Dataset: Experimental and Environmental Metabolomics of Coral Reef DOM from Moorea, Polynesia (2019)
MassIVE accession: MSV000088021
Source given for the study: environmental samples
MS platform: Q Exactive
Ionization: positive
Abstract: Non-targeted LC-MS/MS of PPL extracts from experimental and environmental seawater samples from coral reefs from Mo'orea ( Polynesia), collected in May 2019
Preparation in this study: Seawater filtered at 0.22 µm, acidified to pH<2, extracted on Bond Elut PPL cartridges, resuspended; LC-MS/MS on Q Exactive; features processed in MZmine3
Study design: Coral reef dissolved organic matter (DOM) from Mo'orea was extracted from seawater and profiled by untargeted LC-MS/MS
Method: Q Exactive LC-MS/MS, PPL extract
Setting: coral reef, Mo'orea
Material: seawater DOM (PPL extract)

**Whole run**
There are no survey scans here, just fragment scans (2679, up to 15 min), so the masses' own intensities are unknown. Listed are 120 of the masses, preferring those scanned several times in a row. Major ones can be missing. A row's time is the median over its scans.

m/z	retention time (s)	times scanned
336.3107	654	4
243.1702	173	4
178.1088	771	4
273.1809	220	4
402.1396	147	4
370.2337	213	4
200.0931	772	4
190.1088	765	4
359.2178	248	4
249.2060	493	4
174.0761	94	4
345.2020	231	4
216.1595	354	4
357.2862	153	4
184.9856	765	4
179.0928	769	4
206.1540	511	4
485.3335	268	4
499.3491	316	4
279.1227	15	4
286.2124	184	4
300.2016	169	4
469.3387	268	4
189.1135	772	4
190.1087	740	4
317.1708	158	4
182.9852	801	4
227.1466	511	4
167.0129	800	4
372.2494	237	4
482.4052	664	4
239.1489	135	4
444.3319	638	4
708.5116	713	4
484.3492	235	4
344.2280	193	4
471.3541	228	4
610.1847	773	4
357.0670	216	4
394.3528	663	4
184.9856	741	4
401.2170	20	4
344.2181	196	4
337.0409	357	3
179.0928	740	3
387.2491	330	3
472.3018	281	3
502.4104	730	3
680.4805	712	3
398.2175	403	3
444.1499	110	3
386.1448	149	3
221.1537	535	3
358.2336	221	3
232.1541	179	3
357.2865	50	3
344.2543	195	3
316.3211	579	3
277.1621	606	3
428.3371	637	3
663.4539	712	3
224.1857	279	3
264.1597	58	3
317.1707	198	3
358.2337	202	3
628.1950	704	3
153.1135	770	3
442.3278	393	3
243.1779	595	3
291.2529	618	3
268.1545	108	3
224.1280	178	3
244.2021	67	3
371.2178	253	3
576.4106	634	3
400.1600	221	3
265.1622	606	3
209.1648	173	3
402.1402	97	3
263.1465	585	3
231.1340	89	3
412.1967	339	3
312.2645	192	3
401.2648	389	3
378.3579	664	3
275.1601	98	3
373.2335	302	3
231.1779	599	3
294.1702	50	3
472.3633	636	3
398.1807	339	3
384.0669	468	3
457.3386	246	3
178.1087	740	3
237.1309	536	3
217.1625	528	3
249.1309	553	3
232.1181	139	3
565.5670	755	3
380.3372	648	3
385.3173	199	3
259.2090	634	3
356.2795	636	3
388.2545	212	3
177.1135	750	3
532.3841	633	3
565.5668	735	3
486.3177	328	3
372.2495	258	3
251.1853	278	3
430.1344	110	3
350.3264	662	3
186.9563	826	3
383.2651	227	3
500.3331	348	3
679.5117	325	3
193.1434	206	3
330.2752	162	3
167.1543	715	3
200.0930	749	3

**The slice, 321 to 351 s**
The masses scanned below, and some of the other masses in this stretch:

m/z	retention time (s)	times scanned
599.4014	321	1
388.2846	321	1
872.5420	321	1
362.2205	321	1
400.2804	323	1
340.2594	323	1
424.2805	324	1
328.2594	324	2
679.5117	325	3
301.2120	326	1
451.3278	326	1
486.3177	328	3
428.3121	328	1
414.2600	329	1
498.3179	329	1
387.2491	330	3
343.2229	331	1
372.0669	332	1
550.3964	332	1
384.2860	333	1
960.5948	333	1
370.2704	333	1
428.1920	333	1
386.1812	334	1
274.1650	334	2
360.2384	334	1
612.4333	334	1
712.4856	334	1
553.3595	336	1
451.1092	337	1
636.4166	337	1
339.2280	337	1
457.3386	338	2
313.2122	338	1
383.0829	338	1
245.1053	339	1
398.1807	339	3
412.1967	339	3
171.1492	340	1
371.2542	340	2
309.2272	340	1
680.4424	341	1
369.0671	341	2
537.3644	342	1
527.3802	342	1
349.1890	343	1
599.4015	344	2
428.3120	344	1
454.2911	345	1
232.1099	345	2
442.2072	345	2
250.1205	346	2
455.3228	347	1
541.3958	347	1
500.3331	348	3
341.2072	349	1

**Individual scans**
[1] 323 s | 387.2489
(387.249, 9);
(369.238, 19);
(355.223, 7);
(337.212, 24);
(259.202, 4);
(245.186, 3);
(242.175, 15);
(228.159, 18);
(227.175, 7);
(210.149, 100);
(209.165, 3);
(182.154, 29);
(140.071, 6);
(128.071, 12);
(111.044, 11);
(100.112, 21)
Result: C19H35N2O6+; most likely C19H34N2O6 as [M+H]+. No structure assigned. Estimated probability 1.00.
Peak assignments: m/z 387.249 precursor; m/z 369.238 C19H33N2O5+ (loss of H2O); m/z 355.223 C18H31N2O5+ (loss of CH4O); m/z 337.212 C18H29N2O4+; m/z 259.202 C13H27N2O3+ (loss of C6H8O3); m/z 242.175 C13H24NO3+ (loss of C6H11NO3); m/z 228.159 C12H22NO3+ (loss of C7H13NO3); m/z 227.175 C12H23N2O2+ (loss of C7H12O4); m/z 210.149 C12H20NO2+ (loss of C7H15NO4); m/z 182.154 C11H20NO+; m/z 140.071 C7H10NO2+; m/z 128.071 C6H10NO2+; m/z 111.044 C6H7O2+; m/z 100.112 C6H14N+

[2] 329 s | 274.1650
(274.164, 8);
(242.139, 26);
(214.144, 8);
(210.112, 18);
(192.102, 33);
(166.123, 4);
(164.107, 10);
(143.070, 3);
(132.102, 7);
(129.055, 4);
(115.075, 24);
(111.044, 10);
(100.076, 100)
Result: Composition C13H24NO5+; not identified further. Estimated probability 1.00. Likely class: Fatty Acyls.
Peak assignments: m/z 274.164 precursor; m/z 242.139 C12H20NO4+ (loss of CH4O); m/z 214.144 C11H20NO3+ (loss of C2H4O2); m/z 210.112 C11H16NO3+; m/z 192.102 C11H14NO2+; m/z 164.107 C10H14NO+; m/z 132.102 C6H14NO2+ (loss of C7H10O3); m/z 129.055 C6H9O3+ (loss of C7H15NO2); m/z 115.075 C6H11O2+ (loss of C7H13NO3); m/z 111.044 C6H7O2+ (loss of C7H17NO3); m/z 100.076 C5H10NO+ (loss of C8H14O4)

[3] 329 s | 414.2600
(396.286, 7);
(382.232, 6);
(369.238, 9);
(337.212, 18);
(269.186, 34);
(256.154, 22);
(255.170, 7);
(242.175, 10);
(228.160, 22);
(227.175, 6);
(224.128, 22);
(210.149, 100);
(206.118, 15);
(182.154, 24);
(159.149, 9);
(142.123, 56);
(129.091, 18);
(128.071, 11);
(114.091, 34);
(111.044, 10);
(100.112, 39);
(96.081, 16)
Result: C20H36N3O6+; most likely C20H35N3O6 as [M+H]+. No structure assigned. Estimated probability 0.84.
Peak assignments: m/z 369.238 C19H33N2O5+ (loss of CH3NO); m/z 337.212 C18H29N2O4+ (loss of C2H7NO2); m/z 269.186 C14H25N2O3+ (loss of C6H11NO3); m/z 256.154 C13H22NO4+ (loss of C7H14N2O2); m/z 255.170 C13H23N2O3+ (loss of C7H13NO3); m/z 242.175 C13H24NO3+ (loss of C7H12N2O3); m/z 228.160 C12H22NO3+ (loss of C8H14N2O3); m/z 227.175 C12H23N2O2+ (loss of C8H13NO4); m/z 224.128 C12H18NO3+ (loss of C8H18N2O3); m/z 210.149 C12H20NO2+; m/z 206.118 C12H16NO2+; m/z 182.154 C11H20NO+; m/z 159.149 C8H19N2O+; m/z 142.123 C8H16NO+; m/z 129.091 C7H13O2+; m/z 128.071 C6H10NO2+; m/z 114.091 C6H12NO+; m/z 111.044 C6H7O2+; m/z 100.112 C6H14N+; m/z 96.081 C6H10N+

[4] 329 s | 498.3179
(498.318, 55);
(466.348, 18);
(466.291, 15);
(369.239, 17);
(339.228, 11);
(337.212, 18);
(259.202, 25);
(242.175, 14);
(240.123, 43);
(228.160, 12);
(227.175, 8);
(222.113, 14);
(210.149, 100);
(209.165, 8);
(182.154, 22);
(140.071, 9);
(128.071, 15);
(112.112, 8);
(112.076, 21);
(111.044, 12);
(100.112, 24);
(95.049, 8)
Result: C25H44N3O7+; most likely C25H43N3O7 as [M+H]+. No structure assigned. Estimated probability 0.86.
Peak assignments: m/z 498.318 precursor; m/z 466.291 C24H40N3O6+ (loss of CH4O); m/z 369.239 C19H33N2O5+ (loss of C6H11NO2); m/z 339.228 C18H31N2O4+ (loss of C7H13NO3); m/z 337.212 C18H29N2O4+ (loss of C7H15NO3); m/z 259.202 C13H27N2O3+; m/z 242.175 C13H24NO3+; m/z 240.123 C12H18NO4+; m/z 228.160 C12H22NO3+; m/z 227.175 C12H23N2O2+; m/z 222.113 C12H16NO3+; m/z 210.149 C12H20NO2+; m/z 209.165 C12H21N2O+; m/z 182.154 C11H20NO+; m/z 140.071 C7H10NO2+; m/z 128.071 C6H10NO2+; m/z 112.112 C7H14N+; m/z 112.076 C6H10NO+; m/z 111.044 C6H7O2+; m/z 100.112 C6H14N+; m/z 95.049 C6H7O+

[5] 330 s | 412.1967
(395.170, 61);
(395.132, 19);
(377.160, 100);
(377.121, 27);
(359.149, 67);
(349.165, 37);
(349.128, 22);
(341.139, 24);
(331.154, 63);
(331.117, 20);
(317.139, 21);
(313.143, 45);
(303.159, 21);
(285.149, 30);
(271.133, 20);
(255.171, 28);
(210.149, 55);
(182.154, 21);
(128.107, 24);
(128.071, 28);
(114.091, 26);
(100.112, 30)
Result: Composition C20H30NO8+; not identified further. Estimated probability 1.00.
Peak assignments: m/z 395.170 C20H27O8+ (loss of NH3); m/z 377.160 C20H25O7+ (loss of H2O + NH3); m/z 359.149 C20H23O6+ (loss of 2 H2O + NH3); m/z 349.165 C19H25O6+ (loss of CH5NO2); m/z 349.128 C18H21O7+; m/z 341.139 C20H21O5+; m/z 331.154 C19H23O5+; m/z 331.117 C18H19O6+; m/z 317.139 C18H21O5+; m/z 313.143 C19H21O4+; m/z 303.159 C18H23O4+ (loss of C2H7NO4); m/z 285.149 C18H21O3+; m/z 271.133 C17H19O3+; m/z 210.149 C12H20NO2+; m/z 182.154 C11H20NO+

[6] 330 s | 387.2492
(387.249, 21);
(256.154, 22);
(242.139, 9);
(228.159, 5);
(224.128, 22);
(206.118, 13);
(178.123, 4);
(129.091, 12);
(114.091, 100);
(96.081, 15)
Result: C19H35N2O6+; most likely C19H34N2O6 as [M+H]+. No structure assigned. Estimated probability 1.00.
Peak assignments: m/z 387.249 precursor; m/z 256.154 C13H22NO4+ (loss of C6H13NO2); m/z 242.139 C12H20NO4+ (loss of C7H15NO2); m/z 228.159 C12H22NO3+ (loss of C7H13NO3); m/z 224.128 C12H18NO3+ (loss of C7H17NO3); m/z 206.118 C12H16NO2+; m/z 178.123 C11H16NO+; m/z 129.091 C7H13O2+; m/z 114.091 C6H12NO+; m/z 96.081 C6H10N+

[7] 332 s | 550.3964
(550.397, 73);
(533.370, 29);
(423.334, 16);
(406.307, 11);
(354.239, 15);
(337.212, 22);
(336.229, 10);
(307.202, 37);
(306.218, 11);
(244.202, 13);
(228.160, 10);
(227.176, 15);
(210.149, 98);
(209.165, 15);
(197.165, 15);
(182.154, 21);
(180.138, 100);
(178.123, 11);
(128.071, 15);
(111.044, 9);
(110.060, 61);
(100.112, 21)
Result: Composition C29H52N5O5+; not identified further. Estimated probability 0.95.
Peak assignments: m/z 550.397 precursor; m/z 533.370 C29H49N4O5+ (loss of NH3); m/z 423.334 C23H43N4O3+ (loss of C6H9NO2); m/z 406.307 C23H40N3O3+ (loss of C6H12N2O2); m/z 354.239 C18H32N3O4+ (loss of C11H20N2O); m/z 337.212 C18H29N2O4+; m/z 336.229 C18H30N3O3+; m/z 307.202 C17H27N2O3+; m/z 306.218 C17H28N3O2+; m/z 244.202 C12H26N3O2+; m/z 228.160 C12H22NO3+; m/z 227.176 C12H23N2O2+; m/z 210.149 C12H20NO2+; m/z 209.165 C12H21N2O+; m/z 197.165 C11H21N2O+; m/z 182.154 C11H20NO+; m/z 180.138 C11H18NO+; m/z 178.123 C11H16NO+; m/z 128.071 C6H10NO2+; m/z 111.044 C6H7O2+; m/z 110.060 C6H8NO+; m/z 100.112 C6H14N+

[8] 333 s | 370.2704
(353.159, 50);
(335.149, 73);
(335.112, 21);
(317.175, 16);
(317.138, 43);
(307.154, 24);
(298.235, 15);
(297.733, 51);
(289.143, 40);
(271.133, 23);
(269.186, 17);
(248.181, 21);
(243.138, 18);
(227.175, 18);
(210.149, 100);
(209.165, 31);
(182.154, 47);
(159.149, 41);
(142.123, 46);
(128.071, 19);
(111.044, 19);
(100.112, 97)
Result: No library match. Formula: undetermined. Small ions: 159.149 C8H19N2O+, 142.123 C8H16NO+, 128.071 C6H10NO2+, 111.044 C6H7O2+, 100.112 C6H14N+.

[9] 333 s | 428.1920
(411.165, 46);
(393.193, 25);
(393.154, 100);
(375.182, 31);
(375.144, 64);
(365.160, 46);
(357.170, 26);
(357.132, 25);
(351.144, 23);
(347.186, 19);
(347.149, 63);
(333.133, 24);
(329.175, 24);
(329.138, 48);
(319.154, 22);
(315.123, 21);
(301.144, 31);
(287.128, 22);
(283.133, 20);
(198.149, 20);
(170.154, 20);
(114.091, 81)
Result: Composition C20H30NO9+; not identified further. Estimated probability 1.00.
Peak assignments: m/z 411.165 C20H27O9+ (loss of NH3); m/z 393.154 C20H25O8+ (loss of H2O + NH3); m/z 375.144 C20H23O7+ (loss of 2 H2O + NH3); m/z 365.160 C19H25O7+ (loss of CH5NO2); m/z 357.132 C20H21O6+; m/z 351.144 C18H23O7+ (loss of C2H7NO2); m/z 347.149 C19H23O6+; m/z 333.133 C18H21O6+; m/z 329.138 C19H21O5+; m/z 319.154 C18H23O5+ (loss of C2H7NO4); m/z 315.123 C18H19O5+; m/z 301.144 C18H21O4+; m/z 287.128 C17H19O4+; m/z 283.133 C18H19O3+; m/z 198.149 C11H20NO2+; m/z 170.154 C10H20NO+

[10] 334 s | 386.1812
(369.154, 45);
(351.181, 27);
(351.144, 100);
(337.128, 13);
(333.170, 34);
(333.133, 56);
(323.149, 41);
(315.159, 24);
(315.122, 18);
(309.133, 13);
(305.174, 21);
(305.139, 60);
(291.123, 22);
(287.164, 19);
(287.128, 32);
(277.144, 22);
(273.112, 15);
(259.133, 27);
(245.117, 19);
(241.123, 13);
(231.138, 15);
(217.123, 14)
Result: C18H28NO8+; most likely C18H24O8 as [M+NH4]+. No structure assigned. Estimated probability 0.98.
Peak assignments: m/z 369.154 C18H25O8+ (loss of NH3); m/z 351.144 C18H23O7+ (loss of H2O + NH3); m/z 337.128 C17H21O7+; m/z 333.133 C18H21O6+ (loss of 2 H2O + NH3); m/z 323.149 C17H23O6+ (loss of CH5NO2); m/z 315.122 C18H19O5+; m/z 309.133 C16H21O6+ (loss of C2H7NO2); m/z 305.139 C17H21O5+; m/z 291.123 C16H19O5+; m/z 287.128 C17H19O4+; m/z 277.144 C16H21O4+ (loss of C2H7NO4); m/z 273.112 C16H17O4+; m/z 259.133 C16H19O3+; m/z 245.117 C15H17O3+; m/z 241.123 C16H17O2+; m/z 231.138 C15H19O2+ (loss of C3H9NO6); m/z 217.123 C14H17O2+ (loss of C4H11NO6)

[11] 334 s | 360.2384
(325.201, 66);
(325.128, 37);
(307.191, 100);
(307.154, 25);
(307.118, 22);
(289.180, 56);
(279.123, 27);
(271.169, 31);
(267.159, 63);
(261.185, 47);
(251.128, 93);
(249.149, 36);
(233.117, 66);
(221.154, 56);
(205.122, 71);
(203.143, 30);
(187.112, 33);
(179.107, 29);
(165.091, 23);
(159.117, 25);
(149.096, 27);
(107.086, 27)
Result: C18H34NO6+; most likely C18H30O6 as [M+NH4]+. No structure assigned. Estimated probability 0.99.
Peak assignments: m/z 325.201 C18H29O5+ (loss of H2O + NH3); m/z 307.191 C18H27O4+ (loss of 2 H2O + NH3); m/z 289.180 C18H25O3+; m/z 271.169 C18H23O2+; m/z 267.159 C15H23O4+; m/z 261.185 C17H25O2+; m/z 249.149 C15H21O3+; m/z 187.112 C13H15O+; m/z 179.107 C11H15O2+; m/z 165.091 C10H13O2+; m/z 159.117 C12H15+; m/z 149.096 C10H13O+; m/z 107.086 C8H11+

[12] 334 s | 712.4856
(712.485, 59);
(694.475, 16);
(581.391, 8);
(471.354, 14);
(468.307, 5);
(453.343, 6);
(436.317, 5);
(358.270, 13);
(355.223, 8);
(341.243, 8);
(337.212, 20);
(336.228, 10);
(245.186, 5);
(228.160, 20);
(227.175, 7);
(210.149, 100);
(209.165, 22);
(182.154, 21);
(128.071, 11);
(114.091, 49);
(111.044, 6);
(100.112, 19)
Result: C36H66N5O9+; most likely C36H65N5O9 as [M+H]+. No structure assigned. Estimated probability 0.98. Likely class: Fatty Acyls.
Ranked candidates for C36H65N5O9 [M+H]+: O=C(O)CCCCCNC(=O)CCCCCNC(=O)CCCCCNC(=O)CCCCCNC(=O)CCCCCNC(=O)CCCCC(=O)O 44%; not listed 56%
Peak assignments: m/z 712.485 precursor; m/z 694.475 C36H64N5O8+ (loss of H2O); m/z 581.391 C30H53N4O7+ (loss of C6H13NO2); m/z 471.354 C24H47N4O5+; m/z 468.307 C24H42N3O6+; m/z 436.317 C24H42N3O4+; m/z 358.270 C18H36N3O4+; m/z 355.223 C18H31N2O5+; m/z 341.243 C18H33N2O4+; m/z 337.212 C18H29N2O4+; m/z 336.228 C18H30N3O3+; m/z 245.186 C12H25N2O3+; m/z 228.160 C12H22NO3+; m/z 227.175 C12H23N2O2+; m/z 210.149 C12H20NO2+; m/z 209.165 C12H21N2O+; m/z 182.154 C11H20NO+; m/z 128.071 C6H10NO2+; m/z 114.091 C6H12NO+; m/z 111.044 C6H7O2+; m/z 100.112 C6H14N+

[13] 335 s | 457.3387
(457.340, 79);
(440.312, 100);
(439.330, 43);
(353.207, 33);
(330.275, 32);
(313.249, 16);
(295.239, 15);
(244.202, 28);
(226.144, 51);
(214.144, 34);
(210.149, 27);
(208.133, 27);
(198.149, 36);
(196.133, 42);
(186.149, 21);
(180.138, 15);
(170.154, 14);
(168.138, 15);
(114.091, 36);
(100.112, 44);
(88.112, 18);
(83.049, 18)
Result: Composition C23H45N4O5+; not identified further. Estimated probability 0.97.
Peak assignments: m/z 457.340 precursor; m/z 440.312 C23H42N3O5+ (loss of NH3); m/z 330.275 C17H36N3O3+ (loss of C6H9NO2); m/z 313.249 C17H33N2O3+ (loss of C6H12N2O2); m/z 295.239 C17H31N2O2+ (loss of C6H14N2O3); m/z 244.202 C12H26N3O2+; m/z 226.144 C12H20NO3+; m/z 214.144 C11H20NO3+; m/z 210.149 C12H20NO2+; m/z 208.133 C12H18NO2+; m/z 198.149 C11H20NO2+; m/z 196.133 C11H18NO2+; m/z 186.149 C10H20NO2+; m/z 180.138 C11H18NO+; m/z 170.154 C10H20NO+; m/z 168.138 C10H18NO+; m/z 114.091 C6H12NO+; m/z 100.112 C6H14N+; m/z 88.112 C5H14N+; m/z 83.049 C5H7O+

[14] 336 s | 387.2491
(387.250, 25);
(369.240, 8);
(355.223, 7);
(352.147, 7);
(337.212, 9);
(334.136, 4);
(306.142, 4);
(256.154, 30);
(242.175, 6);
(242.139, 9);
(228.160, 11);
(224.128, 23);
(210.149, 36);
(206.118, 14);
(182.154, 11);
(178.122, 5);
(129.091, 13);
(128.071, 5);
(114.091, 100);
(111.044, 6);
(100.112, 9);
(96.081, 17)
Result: C19H35N2O6+; most likely C19H34N2O6 as [M+H]+. No structure assigned. Estimated probability 1.00.
Peak assignments: m/z 387.250 precursor; m/z 369.240 C19H33N2O5+ (loss of H2O); m/z 355.223 C18H31N2O5+ (loss of CH4O); m/z 337.212 C18H29N2O4+; m/z 256.154 C13H22NO4+ (loss of C6H13NO2); m/z 242.175 C13H24NO3+ (loss of C6H11NO3); m/z 242.139 C12H20NO4+ (loss of C7H15NO2); m/z 228.160 C12H22NO3+ (loss of C7H13NO3); m/z 224.128 C12H18NO3+ (loss of C7H17NO3); m/z 210.149 C12H20NO2+ (loss of C7H15NO4); m/z 206.118 C12H16NO2+; m/z 182.154 C11H20NO+; m/z 178.122 C11H16NO+; m/z 129.091 C7H13O2+; m/z 128.071 C6H10NO2+; m/z 114.091 C6H12NO+; m/z 111.044 C6H7O2+; m/z 100.112 C6H14N+; m/z 96.081 C6H10N+

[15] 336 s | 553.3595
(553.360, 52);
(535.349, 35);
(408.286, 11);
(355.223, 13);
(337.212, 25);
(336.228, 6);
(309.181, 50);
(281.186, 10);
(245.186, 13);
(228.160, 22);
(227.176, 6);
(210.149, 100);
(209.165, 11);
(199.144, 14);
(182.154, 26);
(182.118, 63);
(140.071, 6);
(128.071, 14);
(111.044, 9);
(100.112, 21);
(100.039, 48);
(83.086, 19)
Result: C28H49N4O7+; most likely C28H48N4O7 as [M+H]+. No structure assigned. Estimated probability 0.95.
Peak assignments: m/z 553.360 precursor; m/z 535.349 C28H47N4O6+ (loss of H2O); m/z 408.286 C22H38N3O4+ (loss of C6H11NO3); m/z 355.223 C18H31N2O5+ (loss of C10H18N2O2); m/z 337.212 C18H29N2O4+; m/z 336.228 C18H30N3O3+; m/z 309.181 C16H25N2O4+; m/z 281.186 C15H25N2O3+; m/z 245.186 C12H25N2O3+; m/z 228.160 C12H22NO3+; m/z 227.176 C12H23N2O2+; m/z 210.149 C12H20NO2+; m/z 209.165 C12H21N2O+; m/z 199.144 C10H19N2O2+; m/z 182.154 C11H20NO+; m/z 182.118 C10H16NO2+; m/z 140.071 C7H10NO2+; m/z 128.071 C6H10NO2+; m/z 111.044 C6H7O2+; m/z 100.112 C6H14N+; m/z 100.039 C4H6NO2+; m/z 83.086 C6H11+

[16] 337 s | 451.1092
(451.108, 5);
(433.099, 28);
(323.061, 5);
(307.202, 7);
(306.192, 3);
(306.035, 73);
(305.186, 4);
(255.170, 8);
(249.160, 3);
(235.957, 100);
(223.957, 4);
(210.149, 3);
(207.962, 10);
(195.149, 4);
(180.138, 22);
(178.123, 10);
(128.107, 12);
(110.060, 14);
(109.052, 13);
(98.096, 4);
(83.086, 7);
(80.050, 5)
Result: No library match. Candidate ion formulas, none certain: C21H24ClN2O5S+ 0.47. Precursor loses H2O to 433.099. Small ions: 128.107 C7H14NO+, 110.060 C6H8NO+, 83.086 C6H11+.

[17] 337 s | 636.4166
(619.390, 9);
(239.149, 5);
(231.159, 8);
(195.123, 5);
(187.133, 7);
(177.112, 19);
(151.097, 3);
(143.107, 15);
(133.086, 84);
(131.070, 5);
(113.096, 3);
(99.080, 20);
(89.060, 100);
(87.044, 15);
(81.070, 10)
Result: C28H62NO14+; most likely C28H58O14 as [M+NH4]+. No structure assigned. Estimated probability 0.99.
Peak assignments: m/z 619.390 C28H59O14+ (loss of NH3); m/z 239.149 C10H23O6+; m/z 231.159 C12H23O4+; m/z 195.123 C8H19O5+; m/z 187.133 C10H19O3+; m/z 177.112 C8H17O4+; m/z 143.107 C8H15O2+; m/z 133.086 C6H13O3+; m/z 131.070 C6H11O3+; m/z 99.080 C6H11O+; m/z 89.060 C4H9O2+; m/z 87.044 C4H7O2+; m/z 81.070 C6H9+

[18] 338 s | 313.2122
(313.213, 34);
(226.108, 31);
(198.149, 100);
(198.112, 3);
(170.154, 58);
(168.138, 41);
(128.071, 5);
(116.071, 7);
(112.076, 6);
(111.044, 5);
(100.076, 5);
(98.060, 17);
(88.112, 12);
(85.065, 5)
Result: C16H29N2O4+; most likely C16H28N2O4 as [M+H]+. No structure assigned. Estimated probability 0.73.
Peak assignments: m/z 313.213 precursor; m/z 226.108 C11H16NO4+ (loss of C5H13N); m/z 198.149 C11H20NO2+ (loss of C5H9NO2); m/z 170.154 C10H20NO+ (loss of C6H9NO3); m/z 168.138 C10H18NO+ (loss of C6H11NO3); m/z 128.071 C6H10NO2+ (loss of C10H19NO2); m/z 116.071 C5H10NO2+ (loss of C11H19NO2); m/z 112.076 C6H10NO+; m/z 111.044 C6H7O2+; m/z 100.076 C5H10NO+; m/z 98.060 C5H8NO+; m/z 88.112 C5H14N+; m/z 85.065 C5H9O+

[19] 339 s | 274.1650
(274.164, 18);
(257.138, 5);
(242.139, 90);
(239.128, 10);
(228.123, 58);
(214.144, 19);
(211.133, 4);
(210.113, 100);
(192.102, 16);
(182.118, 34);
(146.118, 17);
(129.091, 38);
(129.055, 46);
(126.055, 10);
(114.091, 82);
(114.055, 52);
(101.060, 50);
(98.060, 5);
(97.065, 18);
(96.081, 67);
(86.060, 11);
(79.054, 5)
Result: Composition C13H24NO5+; not identified further. Estimated probability 1.00. Likely class: Fatty Acyls.
Peak assignments: m/z 274.164 precursor; m/z 257.138 C13H21O5+ (loss of NH3); m/z 242.139 C12H20NO4+ (loss of CH4O); m/z 239.128 C13H19O4+ (loss of H2O + NH3); m/z 228.123 C11H18NO4+ (loss of C2H6O); m/z 214.144 C11H20NO3+ (loss of C2H4O2); m/z 211.133 C12H19O3+ (loss of CH5NO2); m/z 210.113 C11H16NO3+; m/z 192.102 C11H14NO2+; m/z 182.118 C10H16NO2+ (loss of C3H8O3); m/z 146.118 C7H16NO2+ (loss of C6H8O3); m/z 129.091 C7H13O2+ (loss of C6H11NO3); m/z 129.055 C6H9O3+ (loss of C7H15NO2); m/z 126.055 C6H8NO2+ (loss of C7H16O3); m/z 114.091 C6H12NO+ (loss of C7H12O4); m/z 114.055 C5H8NO2+ (loss of C8H16O3); m/z 101.060 C5H9O2+ (loss of C8H15NO3); m/z 98.060 C5H8NO+ (loss of C8H16O4); m/z 97.065 C6H9O+ (loss of C7H15NO4); m/z 96.081 C6H10N+ (loss of C7H14O5); m/z 86.060 C4H8NO+ (loss of C9H16O4); m/z 79.054 C6H7+ (loss of C7H17NO5)

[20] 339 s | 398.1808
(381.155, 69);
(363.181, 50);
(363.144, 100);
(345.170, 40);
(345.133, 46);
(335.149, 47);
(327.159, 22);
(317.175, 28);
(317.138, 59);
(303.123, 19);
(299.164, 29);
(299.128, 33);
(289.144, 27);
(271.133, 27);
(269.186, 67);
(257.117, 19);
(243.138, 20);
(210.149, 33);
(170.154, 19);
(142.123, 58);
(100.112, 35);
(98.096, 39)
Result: Composition C19H28NO8+; not identified further. Estimated probability 1.00.
Peak assignments: m/z 381.155 C19H25O8+ (loss of NH3); m/z 363.144 C19H23O7+ (loss of H2O + NH3); m/z 345.133 C19H21O6+ (loss of 2 H2O + NH3); m/z 335.149 C18H23O6+ (loss of CH5NO2); m/z 317.138 C18H21O5+; m/z 303.123 C17H19O5+; m/z 299.128 C18H19O4+; m/z 289.144 C17H21O4+ (loss of C2H7NO4); m/z 271.133 C17H19O3+; m/z 257.117 C16H17O3+; m/z 243.138 C16H19O2+ (loss of C3H9NO6); m/z 210.149 C12H20NO2+ (loss of C7H8O6); m/z 170.154 C10H20NO+

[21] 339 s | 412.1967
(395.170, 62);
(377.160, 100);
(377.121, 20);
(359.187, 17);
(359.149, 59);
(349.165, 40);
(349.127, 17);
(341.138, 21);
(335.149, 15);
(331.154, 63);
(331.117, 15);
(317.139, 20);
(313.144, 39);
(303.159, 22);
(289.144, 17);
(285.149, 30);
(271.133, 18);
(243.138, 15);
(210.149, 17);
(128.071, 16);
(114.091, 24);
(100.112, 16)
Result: Composition C20H30NO8+; not identified further. Estimated probability 1.00.
Peak assignments: m/z 395.170 C20H27O8+ (loss of NH3); m/z 377.160 C20H25O7+ (loss of H2O + NH3); m/z 359.149 C20H23O6+ (loss of 2 H2O + NH3); m/z 349.165 C19H25O6+ (loss of CH5NO2); m/z 349.127 C18H21O7+; m/z 341.138 C20H21O5+; m/z 335.149 C18H23O6+ (loss of C2H7NO2); m/z 331.154 C19H23O5+; m/z 331.117 C18H19O6+; m/z 317.139 C18H21O5+; m/z 313.144 C19H21O4+; m/z 303.159 C18H23O4+ (loss of C2H7NO4); m/z 289.144 C17H21O4+ (loss of C3H9NO4); m/z 285.149 C18H21O3+; m/z 271.133 C17H19O3+; m/z 243.138 C16H19O2+ (loss of C4H11NO6); m/z 210.149 C12H20NO2+

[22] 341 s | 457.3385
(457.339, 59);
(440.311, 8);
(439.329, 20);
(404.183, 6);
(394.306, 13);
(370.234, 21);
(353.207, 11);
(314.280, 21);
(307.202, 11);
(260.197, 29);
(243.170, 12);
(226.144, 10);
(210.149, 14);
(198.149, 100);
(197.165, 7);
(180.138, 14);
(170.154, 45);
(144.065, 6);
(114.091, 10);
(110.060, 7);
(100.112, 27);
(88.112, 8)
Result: C23H45N4O5+; most likely C23H44N4O5 as [M+H]+. No structure assigned. Estimated probability 0.99.
Peak assignments: m/z 457.339 precursor; m/z 440.311 C23H42N3O5+ (loss of NH3); m/z 439.329 C23H43N4O4+ (loss of H2O); m/z 394.306 C22H40N3O3+ (loss of CH5NO2); m/z 370.234 C18H32N3O5+ (loss of C5H13N); m/z 314.280 C17H36N3O2+ (loss of C6H9NO3); m/z 260.197 C12H26N3O3+ (loss of C11H19NO2); m/z 243.170 C12H23N2O3+; m/z 226.144 C12H20NO3+; m/z 210.149 C12H20NO2+; m/z 198.149 C11H20NO2+; m/z 197.165 C11H21N2O+; m/z 180.138 C11H18NO+; m/z 170.154 C10H20NO+; m/z 144.065 C6H10NO3+; m/z 114.091 C6H12NO+; m/z 110.060 C6H8NO+; m/z 100.112 C6H14N+; m/z 88.112 C5H14N+

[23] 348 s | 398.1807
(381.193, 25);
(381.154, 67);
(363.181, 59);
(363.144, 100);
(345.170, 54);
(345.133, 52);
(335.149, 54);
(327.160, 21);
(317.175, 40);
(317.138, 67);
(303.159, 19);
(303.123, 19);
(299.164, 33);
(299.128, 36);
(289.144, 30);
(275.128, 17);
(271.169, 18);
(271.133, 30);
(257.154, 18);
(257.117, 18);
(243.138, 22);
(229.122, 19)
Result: C19H28NO8+; most likely C19H24O8 as [M+NH4]+. No structure assigned. Estimated probability 0.97.
Peak assignments: m/z 381.154 C19H25O8+ (loss of NH3); m/z 363.144 C19H23O7+ (loss of H2O + NH3); m/z 345.133 C19H21O6+ (loss of 2 H2O + NH3); m/z 335.149 C18H23O6+ (loss of CH5NO2); m/z 317.138 C18H21O5+; m/z 303.159 C18H23O4+ (loss of CH5NO4); m/z 303.123 C17H19O5+; m/z 299.128 C18H19O4+; m/z 289.144 C17H21O4+ (loss of C2H7NO4); m/z 275.128 C16H19O4+ (loss of C3H9NO4); m/z 271.169 C18H23O2+ (loss of CH5NO6); m/z 271.133 C17H19O3+; m/z 257.154 C17H21O2+ (loss of C2H7NO6); m/z 257.117 C16H17O3+; m/z 243.138 C16H19O2+ (loss of C3H9NO6); m/z 229.122 C15H17O2+ (loss of C4H11NO6)

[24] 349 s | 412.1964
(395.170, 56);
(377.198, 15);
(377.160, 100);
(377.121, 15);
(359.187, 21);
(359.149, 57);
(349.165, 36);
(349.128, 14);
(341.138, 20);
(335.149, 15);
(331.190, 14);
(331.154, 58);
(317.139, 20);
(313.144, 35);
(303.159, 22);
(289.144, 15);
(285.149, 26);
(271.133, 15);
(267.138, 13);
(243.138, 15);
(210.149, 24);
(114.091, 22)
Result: Composition C20H30NO8+; not identified further. Estimated probability 1.00.
Peak assignments: m/z 395.170 C20H27O8+ (loss of NH3); m/z 377.160 C20H25O7+ (loss of H2O + NH3); m/z 359.149 C20H23O6+ (loss of 2 H2O + NH3); m/z 349.165 C19H25O6+ (loss of CH5NO2); m/z 349.128 C18H21O7+; m/z 341.138 C20H21O5+; m/z 335.149 C18H23O6+ (loss of C2H7NO2); m/z 331.154 C19H23O5+; m/z 317.139 C18H21O5+; m/z 313.144 C19H21O4+; m/z 303.159 C18H23O4+ (loss of C2H7NO4); m/z 289.144 C17H21O4+ (loss of C3H9NO4); m/z 285.149 C18H21O3+; m/z 271.133 C17H19O3+; m/z 267.138 C18H19O2+; m/z 243.138 C16H19O2+ (loss of C4H11NO6); m/z 210.149 C12H20NO2+

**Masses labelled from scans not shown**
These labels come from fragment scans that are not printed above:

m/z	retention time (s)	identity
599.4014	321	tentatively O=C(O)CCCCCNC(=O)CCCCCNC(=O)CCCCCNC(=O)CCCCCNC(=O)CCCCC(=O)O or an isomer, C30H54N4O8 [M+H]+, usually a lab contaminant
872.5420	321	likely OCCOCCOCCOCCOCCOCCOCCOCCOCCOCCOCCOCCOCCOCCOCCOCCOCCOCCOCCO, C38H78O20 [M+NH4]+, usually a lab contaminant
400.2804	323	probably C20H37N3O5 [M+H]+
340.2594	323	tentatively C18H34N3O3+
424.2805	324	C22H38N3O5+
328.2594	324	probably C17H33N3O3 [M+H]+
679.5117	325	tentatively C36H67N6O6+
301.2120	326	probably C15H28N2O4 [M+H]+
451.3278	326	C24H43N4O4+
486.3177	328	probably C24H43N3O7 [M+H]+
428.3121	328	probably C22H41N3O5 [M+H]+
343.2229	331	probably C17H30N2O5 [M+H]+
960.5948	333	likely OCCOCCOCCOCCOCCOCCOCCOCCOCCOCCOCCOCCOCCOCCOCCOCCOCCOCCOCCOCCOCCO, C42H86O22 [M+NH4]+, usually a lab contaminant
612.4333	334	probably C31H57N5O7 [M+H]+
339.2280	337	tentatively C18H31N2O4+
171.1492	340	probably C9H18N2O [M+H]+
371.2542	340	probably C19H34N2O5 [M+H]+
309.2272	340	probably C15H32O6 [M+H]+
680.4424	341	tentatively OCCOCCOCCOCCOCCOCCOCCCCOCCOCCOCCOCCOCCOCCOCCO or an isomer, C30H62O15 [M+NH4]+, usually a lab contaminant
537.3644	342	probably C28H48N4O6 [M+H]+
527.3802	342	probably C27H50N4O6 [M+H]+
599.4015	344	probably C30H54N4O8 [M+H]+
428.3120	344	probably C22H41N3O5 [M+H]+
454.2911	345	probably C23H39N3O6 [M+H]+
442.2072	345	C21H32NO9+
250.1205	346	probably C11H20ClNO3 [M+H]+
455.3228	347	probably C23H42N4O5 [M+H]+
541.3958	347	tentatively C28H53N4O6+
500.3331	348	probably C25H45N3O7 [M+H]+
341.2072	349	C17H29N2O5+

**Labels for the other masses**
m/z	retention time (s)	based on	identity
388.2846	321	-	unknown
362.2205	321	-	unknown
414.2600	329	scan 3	probably C20H35N3O6 [M+H]+
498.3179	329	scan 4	probably C25H43N3O7 [M+H]+
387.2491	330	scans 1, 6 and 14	probably C19H34N2O6 [M+H]+
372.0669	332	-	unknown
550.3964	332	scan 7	C29H52N5O5+
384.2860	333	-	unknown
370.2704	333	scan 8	unknown
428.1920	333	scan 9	C20H30NO9+
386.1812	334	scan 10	probably C18H24O8 [M+NH4]+
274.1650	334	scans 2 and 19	C13H24NO5+
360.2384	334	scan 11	probably C18H30O6 [M+NH4]+
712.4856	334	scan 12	probably C36H65N5O9 [M+H]+
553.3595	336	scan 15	probably C28H48N4O7 [M+H]+
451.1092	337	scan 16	unknown
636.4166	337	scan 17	probably C28H58O14 [M+NH4]+, in a PEG-type series, so probably a contaminant
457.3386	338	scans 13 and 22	probably C23H44N4O5 [M+H]+
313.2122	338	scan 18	probably C16H28N2O4 [M+H]+
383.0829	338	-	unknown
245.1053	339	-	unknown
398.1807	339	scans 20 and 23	probably C19H24O8 [M+NH4]+
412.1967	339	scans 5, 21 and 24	C20H30NO8+
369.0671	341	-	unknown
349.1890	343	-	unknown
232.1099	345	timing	probably [M+H-H2O]+ of the molecule that gives 250.1205 (C11H20ClNO3)

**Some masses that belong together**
- At 346 s, 2 masses probably come from one molecule, C11H20ClNO3: 250.1205 [M+H]+ and 232.1099 [M+H-H2O]+.